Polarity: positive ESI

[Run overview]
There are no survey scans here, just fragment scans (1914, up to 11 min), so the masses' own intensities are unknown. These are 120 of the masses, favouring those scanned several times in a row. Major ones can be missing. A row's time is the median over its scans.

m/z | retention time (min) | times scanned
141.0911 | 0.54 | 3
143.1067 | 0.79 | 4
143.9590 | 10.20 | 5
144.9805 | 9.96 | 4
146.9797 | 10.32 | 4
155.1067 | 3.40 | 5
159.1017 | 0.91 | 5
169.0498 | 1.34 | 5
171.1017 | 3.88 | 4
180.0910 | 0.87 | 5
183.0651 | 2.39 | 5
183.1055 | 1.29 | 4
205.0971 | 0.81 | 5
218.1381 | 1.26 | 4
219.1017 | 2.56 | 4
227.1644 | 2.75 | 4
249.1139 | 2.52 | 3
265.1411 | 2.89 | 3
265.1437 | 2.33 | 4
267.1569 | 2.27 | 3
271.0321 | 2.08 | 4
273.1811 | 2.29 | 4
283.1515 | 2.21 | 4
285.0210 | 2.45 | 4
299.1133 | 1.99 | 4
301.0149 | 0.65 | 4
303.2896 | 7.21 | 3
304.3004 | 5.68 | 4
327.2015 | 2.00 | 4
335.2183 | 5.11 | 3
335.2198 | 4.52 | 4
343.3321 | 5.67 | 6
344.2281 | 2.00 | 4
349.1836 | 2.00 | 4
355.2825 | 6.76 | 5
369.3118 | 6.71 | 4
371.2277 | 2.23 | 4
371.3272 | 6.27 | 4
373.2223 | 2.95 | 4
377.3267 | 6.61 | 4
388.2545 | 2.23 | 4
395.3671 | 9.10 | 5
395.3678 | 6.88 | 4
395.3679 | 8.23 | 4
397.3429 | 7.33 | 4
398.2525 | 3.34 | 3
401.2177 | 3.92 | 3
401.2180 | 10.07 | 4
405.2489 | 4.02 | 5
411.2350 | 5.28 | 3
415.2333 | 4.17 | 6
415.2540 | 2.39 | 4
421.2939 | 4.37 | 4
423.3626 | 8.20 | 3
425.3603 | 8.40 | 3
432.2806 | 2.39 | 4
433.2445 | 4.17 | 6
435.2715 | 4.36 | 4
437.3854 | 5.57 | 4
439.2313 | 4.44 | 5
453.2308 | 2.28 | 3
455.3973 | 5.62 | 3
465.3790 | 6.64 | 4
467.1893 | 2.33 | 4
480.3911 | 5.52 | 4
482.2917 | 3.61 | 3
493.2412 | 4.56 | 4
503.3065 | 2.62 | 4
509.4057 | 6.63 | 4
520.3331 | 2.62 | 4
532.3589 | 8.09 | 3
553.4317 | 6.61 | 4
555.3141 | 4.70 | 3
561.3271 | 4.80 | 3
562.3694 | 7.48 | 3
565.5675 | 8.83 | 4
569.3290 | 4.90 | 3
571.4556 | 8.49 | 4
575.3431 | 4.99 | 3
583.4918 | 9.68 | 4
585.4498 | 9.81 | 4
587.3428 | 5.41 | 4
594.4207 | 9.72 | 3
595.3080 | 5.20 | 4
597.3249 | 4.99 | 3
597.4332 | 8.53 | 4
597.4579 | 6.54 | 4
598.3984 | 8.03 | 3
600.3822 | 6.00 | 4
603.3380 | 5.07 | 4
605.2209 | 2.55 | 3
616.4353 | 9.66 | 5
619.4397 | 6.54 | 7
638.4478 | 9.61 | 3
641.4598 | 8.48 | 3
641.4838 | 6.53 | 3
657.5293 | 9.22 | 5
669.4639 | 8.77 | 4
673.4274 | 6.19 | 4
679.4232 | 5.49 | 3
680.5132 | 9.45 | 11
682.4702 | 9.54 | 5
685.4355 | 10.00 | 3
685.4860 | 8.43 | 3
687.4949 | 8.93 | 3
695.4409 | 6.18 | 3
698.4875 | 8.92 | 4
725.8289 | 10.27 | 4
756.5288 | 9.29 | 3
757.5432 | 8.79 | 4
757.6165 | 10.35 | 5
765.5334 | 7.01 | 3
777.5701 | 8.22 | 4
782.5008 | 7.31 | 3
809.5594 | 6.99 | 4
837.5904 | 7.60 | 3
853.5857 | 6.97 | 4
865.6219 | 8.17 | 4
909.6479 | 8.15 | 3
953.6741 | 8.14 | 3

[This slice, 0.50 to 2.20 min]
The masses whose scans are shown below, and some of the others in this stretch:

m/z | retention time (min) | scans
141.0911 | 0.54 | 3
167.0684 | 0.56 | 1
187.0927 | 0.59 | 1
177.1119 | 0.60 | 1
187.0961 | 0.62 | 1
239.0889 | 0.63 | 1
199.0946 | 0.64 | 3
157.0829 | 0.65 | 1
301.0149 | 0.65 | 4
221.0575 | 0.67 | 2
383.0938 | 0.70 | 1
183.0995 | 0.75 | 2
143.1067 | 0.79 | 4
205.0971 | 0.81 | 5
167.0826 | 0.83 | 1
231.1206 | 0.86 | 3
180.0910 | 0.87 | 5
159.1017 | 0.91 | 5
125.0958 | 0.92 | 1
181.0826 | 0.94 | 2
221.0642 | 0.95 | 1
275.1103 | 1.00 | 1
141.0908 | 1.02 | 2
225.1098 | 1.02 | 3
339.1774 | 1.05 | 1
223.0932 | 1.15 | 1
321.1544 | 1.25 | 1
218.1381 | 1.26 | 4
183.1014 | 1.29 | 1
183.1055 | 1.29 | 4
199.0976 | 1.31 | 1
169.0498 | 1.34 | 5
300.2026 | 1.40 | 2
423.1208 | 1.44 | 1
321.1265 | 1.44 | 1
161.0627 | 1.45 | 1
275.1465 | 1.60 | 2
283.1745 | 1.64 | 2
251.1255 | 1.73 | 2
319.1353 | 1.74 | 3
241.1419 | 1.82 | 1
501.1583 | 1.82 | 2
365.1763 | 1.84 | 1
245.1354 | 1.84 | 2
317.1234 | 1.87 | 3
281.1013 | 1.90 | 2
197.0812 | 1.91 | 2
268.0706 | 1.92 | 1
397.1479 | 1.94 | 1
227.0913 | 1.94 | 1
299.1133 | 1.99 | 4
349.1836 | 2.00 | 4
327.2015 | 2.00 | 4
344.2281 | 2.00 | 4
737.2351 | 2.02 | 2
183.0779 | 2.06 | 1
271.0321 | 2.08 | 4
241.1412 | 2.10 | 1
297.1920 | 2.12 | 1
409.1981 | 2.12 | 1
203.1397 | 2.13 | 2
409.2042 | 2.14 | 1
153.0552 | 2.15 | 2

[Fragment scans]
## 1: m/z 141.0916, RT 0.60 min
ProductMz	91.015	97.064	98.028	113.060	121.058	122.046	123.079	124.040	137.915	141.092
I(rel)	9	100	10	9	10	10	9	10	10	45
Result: The ion is C8H13O2+. A better scan would help confirm this.
Peak assignments:
- 97.064 C6H9O+ (loss of C2H4O)
- 113.060 C6H9O2+ (loss of C2H4)
- 141.092 C8H13O2+ precursor

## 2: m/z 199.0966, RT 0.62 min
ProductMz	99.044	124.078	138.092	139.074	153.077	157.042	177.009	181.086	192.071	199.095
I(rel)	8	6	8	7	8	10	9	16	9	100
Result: Ion formula probably C10H15O4+.

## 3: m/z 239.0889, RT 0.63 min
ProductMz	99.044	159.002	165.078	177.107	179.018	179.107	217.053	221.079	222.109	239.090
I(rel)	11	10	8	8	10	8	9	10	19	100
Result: Ion formula probably C10H16NaO5+. The call may need more than this one scan.

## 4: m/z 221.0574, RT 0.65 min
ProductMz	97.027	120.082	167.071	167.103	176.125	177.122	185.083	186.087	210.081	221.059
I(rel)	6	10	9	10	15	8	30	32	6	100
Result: No confident formula. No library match.

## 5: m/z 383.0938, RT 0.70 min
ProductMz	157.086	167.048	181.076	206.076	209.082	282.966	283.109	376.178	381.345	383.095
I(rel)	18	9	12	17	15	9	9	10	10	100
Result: Ion formula probably C15H20NaO10+. A better scan would help confirm this.

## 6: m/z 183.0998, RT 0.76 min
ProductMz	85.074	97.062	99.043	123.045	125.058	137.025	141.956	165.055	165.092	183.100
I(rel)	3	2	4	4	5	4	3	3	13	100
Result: Likely inorganic or metal-containing ion. A better scan would help confirm this.

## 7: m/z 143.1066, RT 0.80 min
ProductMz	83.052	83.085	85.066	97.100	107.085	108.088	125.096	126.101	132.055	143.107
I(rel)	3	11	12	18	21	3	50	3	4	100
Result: Ion C8H15O2+, likely [M+H]+ of C8H14O2; structure open. A better scan would help confirm this.
Peak assignments:
- 83.085 C6H11+ (loss of C2H4O2)
- 107.085 C8H11+ (loss of 2 H2O)
- 125.096 C8H13O+ (loss of H2O)
- 143.107 C8H15O2+ precursor

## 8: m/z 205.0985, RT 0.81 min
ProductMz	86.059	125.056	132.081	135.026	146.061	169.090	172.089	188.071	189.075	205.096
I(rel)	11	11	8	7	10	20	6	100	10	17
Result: Mass differences fit NH3 to 188.071. Fragments with one fitting formula: 132.081 C9H10N+, 86.059 C4H8NO+. No confident formula. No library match.

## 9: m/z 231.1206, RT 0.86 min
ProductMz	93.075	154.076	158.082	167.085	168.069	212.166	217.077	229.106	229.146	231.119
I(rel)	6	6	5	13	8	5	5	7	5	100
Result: Fragments with one fitting formula: 158.082 C7H12NO3+. No confident formula. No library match.

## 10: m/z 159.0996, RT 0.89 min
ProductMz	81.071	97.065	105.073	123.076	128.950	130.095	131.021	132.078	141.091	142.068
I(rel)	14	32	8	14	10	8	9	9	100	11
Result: No confident formula. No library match.

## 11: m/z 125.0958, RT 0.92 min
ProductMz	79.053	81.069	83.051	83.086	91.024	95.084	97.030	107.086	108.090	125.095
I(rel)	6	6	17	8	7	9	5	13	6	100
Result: Ion C8H13O+, likely [M+H]+ of C8H12O; structure open.

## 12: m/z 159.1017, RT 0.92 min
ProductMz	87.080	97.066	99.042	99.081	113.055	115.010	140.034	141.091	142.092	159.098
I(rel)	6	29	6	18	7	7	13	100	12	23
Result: Ion C8H15O3+, likely [M+H]+ of C8H14O3; structure open. A better scan would help confirm this.
Peak assignments:
- 87.080 C5H11O+ (loss of C3H4O2)
- 97.066 C6H9O+ (loss of C2H6O2)
- 99.081 C6H11O+ (loss of C2H4O2)
- 141.091 C8H13O2+ (loss of H2O)

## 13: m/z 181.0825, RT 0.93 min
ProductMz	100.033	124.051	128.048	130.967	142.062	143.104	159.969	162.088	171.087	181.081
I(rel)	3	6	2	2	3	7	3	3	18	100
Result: No confident formula. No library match.

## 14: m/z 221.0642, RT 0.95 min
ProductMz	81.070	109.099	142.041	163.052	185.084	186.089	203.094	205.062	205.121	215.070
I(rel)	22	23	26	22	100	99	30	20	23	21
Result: Fragments with one fitting formula: 81.070 C6H9+. No confident formula. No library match.

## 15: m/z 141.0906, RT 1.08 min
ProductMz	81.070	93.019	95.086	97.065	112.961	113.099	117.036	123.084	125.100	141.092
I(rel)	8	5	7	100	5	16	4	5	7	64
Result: The ion is C8H13O2+. A better scan would help confirm this.
Peak assignments:
- 81.070 C6H9+ (loss of C2H4O2)
- 95.086 C7H11+ (loss of CH2O2)
- 97.065 C6H9O+ (loss of C2H4O)
- 141.092 C8H13O2+ precursor

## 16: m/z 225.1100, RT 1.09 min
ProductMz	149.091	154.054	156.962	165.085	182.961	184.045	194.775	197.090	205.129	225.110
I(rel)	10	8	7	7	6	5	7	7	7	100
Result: Ion formula probably C10H18NaO4+. A better scan would help confirm this.

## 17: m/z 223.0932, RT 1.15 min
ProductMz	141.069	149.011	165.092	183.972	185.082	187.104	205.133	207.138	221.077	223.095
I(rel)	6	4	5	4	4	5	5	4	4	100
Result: Ion formula probably C10H16NaO4+. A better scan would help confirm this.

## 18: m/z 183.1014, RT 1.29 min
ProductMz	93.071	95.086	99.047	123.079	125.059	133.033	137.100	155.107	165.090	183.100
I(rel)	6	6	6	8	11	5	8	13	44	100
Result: Mass differences fit H2O to 165.090, CO to 155.107. Tentative formulas, best first: C10H15O3+ 0.89. Top candidate: [M+H]+ of C10H14O3. Under C10H15O3+: assigned ions: 165.090 C10H13O2+, 155.107 C9H15O2+, 125.059 C7H9O2+, 95.086 C7H11+. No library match.

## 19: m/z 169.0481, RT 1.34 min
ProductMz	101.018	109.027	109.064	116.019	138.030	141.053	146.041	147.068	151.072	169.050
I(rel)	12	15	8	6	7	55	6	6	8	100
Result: Mass differences fit CO to 141.053, C2H4O2 to 109.027. Fragments with one fitting formula: 138.030 C5H4N3O2+. No confident formula. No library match.

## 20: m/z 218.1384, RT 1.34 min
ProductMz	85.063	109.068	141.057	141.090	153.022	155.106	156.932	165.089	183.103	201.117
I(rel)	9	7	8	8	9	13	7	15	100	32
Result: The ion is C10H20NO4+. A better scan would help confirm this.

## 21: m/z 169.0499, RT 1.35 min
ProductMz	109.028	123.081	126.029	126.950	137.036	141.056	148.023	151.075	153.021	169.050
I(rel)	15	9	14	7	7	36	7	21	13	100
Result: The ion is C8H9O4+. A better scan would help confirm this.

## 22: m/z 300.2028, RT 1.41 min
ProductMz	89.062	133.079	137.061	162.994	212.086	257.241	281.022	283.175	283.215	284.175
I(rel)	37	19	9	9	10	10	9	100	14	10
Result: Tentatively Hexaethylene glycol, OCCOCCOCCOCCOCCOCCO (C12H26O7, [M+NH4]+). A better scan would help confirm this.
Possible structures for C12H26O7 [M+NH4]+ (probability):
- Hexaethylene glycol, OCCOCCOCCOCCOCCOCCO, p=52%
- something else, p=48%
Peak assignments:
- 283.175 C12H27O7+ (loss of NH3)

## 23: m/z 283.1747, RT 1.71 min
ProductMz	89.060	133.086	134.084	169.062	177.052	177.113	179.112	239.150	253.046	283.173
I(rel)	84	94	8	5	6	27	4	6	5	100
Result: Fragments with one fitting formula: 89.060 C4H9O2+. Commonly read as 89.060 (polyethylene glycol unit), though other structures fit. Tentative formulas, best first: C12H27O7+ 0.29. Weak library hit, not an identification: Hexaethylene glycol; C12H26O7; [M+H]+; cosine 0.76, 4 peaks.

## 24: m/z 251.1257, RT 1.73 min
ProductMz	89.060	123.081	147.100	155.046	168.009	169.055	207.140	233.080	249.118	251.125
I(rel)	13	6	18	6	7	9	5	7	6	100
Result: Ion formula probably C12H20NaO4+. A better scan would help confirm this.

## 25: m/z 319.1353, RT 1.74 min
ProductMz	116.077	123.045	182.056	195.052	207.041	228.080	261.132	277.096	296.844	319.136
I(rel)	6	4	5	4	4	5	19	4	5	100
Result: Ion formula probably C12H24NaO8+. A better scan would help confirm this.

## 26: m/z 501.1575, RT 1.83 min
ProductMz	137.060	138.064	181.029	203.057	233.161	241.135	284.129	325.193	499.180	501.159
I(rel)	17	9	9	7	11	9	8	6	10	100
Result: Ion formula probably C20H30NaO13+. A better scan would help confirm this.

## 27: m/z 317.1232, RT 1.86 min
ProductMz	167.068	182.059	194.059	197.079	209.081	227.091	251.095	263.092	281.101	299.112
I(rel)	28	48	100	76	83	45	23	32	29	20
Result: The ion is C14H21O8+. A better scan would help confirm this.

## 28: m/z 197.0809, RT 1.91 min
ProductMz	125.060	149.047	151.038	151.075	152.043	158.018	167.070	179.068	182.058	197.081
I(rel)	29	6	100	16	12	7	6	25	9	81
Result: Ion C10H13O4+, likely [M+H]+ of C10H12O4; structure open. A better scan would help confirm this.
Possible structures for C10H12O4 [M+H]+ (probability):
- beta-Hydroxypropiovanillone, COc1cc(C(=O)CCO)ccc1O, p=28%
- Ethyl vanillate, CCOC(=O)c1ccc(O)c(OC)c1, p=4%
- 2,4'-dihydroxy-3'-methoxypropiophenone, COc1cc(C(=O)C(C)O)ccc1O, p=3%
- something else, p=65%
Peak assignments:
- 125.060 C7H9O2+ (loss of C3H4O2)
- 151.038 C8H7O3+ (loss of C2H6O)
- 151.075 C9H11O2+ (loss of CH2O2)
- 167.070 C9H11O3+ (loss of CH2O)
- 197.081 C10H13O4+ precursor

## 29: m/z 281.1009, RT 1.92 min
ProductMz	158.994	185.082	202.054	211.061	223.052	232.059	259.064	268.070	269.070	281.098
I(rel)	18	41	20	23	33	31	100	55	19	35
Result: Ion formula probably C14H17O6+. A better scan would help confirm this. Much of the strong signal is not assigned to this ion.

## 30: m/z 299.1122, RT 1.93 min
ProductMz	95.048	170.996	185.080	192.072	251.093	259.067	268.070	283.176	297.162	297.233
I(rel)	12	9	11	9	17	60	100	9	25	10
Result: Ion formula probably C14H19O7+. This ion alone may not settle the call. Much of the strong signal is not assigned to this ion.

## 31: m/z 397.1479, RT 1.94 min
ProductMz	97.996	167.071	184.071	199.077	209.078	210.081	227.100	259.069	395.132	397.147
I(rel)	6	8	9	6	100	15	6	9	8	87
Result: Ion formula probably C17H26NaO9+. A better scan would help confirm this.
Peak assignments:
- 167.071 C9H11O3+
- 209.078 C9H14NaO4+
- 397.147 C17H26NaO9+ precursor

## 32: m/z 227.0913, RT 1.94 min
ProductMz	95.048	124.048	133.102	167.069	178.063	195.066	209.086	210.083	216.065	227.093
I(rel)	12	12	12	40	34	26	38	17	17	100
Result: Mass differences fit CH4O to 195.066, C5H8O4 to 95.048. No confident formula. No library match.

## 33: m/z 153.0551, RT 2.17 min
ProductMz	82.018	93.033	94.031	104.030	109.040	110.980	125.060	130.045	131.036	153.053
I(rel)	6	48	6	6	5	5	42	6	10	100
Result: Ion C8H9O3+, likely [M+H]+ of C8H8O3; structure open.
Possible structures for C8H8O3 [M+H]+ (probability):
- Vanillin, COc1cc(C=O)ccc1O, p=10%
- 4-methoxy-3-methylcyclohexa-3,5-diene-1,2-dione, COC1=C(C)C(=O)C(=O)C=C1, p=3%
- something else, p=87%
Peak assignments:
- 93.033 C6H5O+ (loss of C2H4O2)
- 125.060 C7H9O2+ (loss of CO)
- 153.053 C8H9O3+ precursor

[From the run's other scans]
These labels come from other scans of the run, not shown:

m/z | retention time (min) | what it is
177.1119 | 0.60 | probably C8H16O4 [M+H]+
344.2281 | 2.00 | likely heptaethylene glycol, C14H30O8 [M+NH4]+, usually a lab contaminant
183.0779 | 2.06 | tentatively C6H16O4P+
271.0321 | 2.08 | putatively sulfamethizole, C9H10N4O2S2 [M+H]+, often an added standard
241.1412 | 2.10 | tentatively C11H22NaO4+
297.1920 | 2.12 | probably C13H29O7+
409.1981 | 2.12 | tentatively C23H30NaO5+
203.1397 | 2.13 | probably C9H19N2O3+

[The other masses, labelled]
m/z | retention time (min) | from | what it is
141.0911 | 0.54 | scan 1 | probably C8H13O2+
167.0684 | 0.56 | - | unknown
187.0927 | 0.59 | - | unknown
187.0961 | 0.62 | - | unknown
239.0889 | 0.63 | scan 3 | tentatively C10H16NaO5+
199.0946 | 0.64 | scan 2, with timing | tentatively C10H15O4+, though it may just be [M+Na]+ of the molecule that gives 177.1119 (C8H16O4)
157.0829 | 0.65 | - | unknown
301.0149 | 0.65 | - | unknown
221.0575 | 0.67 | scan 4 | unknown
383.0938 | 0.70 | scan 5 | tentatively C15H20NaO10+
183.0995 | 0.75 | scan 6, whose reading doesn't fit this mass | unknown
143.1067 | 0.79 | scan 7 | probably C8H14O2 [M+H]+
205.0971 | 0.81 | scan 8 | unknown
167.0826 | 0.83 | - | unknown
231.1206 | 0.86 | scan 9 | unknown
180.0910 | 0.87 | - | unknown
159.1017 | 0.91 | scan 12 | probably C8H14O3 [M+H]+
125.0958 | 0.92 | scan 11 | probably C8H12O [M+H]+
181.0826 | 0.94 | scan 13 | unknown
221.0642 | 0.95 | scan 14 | unknown
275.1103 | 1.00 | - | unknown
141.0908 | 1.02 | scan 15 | probably C8H13O2+
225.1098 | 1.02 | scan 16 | tentatively C10H18NaO4+
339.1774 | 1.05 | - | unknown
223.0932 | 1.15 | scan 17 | tentatively C10H16NaO4+
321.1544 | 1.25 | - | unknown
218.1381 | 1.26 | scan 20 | probably C10H20NO4+
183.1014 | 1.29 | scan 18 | unknown
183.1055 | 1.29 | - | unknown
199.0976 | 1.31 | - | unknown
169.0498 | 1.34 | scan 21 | probably C8H9O4+
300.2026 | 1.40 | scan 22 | tentatively Hexaethylene glycol, C12H26O7 [M+NH4]+, usually a lab contaminant
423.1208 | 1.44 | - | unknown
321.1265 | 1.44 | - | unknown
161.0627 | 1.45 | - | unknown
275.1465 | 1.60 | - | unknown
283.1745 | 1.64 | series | probably an ethoxylated polymer, one of a series with steps of C2H4O
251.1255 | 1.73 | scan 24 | tentatively C12H20NaO4+
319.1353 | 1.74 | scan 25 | tentatively C12H24NaO8+
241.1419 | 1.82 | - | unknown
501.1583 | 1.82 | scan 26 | tentatively C20H30NaO13+
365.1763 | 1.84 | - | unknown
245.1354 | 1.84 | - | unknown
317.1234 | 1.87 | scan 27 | probably C14H21O8+
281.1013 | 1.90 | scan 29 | tentatively C14H17O6+ (the spectrum may be mixed)
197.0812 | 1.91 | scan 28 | probably C10H12O4 [M+H]+
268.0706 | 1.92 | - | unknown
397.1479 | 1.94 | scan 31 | tentatively C17H26NaO9+
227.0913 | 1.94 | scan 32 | unknown
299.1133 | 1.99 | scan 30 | tentatively C14H19O7+ (the spectrum may be mixed)
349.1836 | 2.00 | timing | probably [M+Na]+ of the molecule that gives 344.2281 (likely heptaethylene glycol), usually a lab contaminant
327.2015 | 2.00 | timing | probably [M+H]+ of the molecule that gives 344.2281 (likely heptaethylene glycol), usually a lab contaminant
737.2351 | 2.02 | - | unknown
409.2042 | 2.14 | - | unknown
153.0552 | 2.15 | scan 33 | probably C8H8O3 [M+H]+

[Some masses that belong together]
- At 2.00 min, 3 masses probably come from one molecule, likely heptaethylene glycol (C14H30O8), usually a lab contaminant: 344.2281 [M+NH4]+, 327.2015 [M+H]+ and 349.1836 [M+Na]+.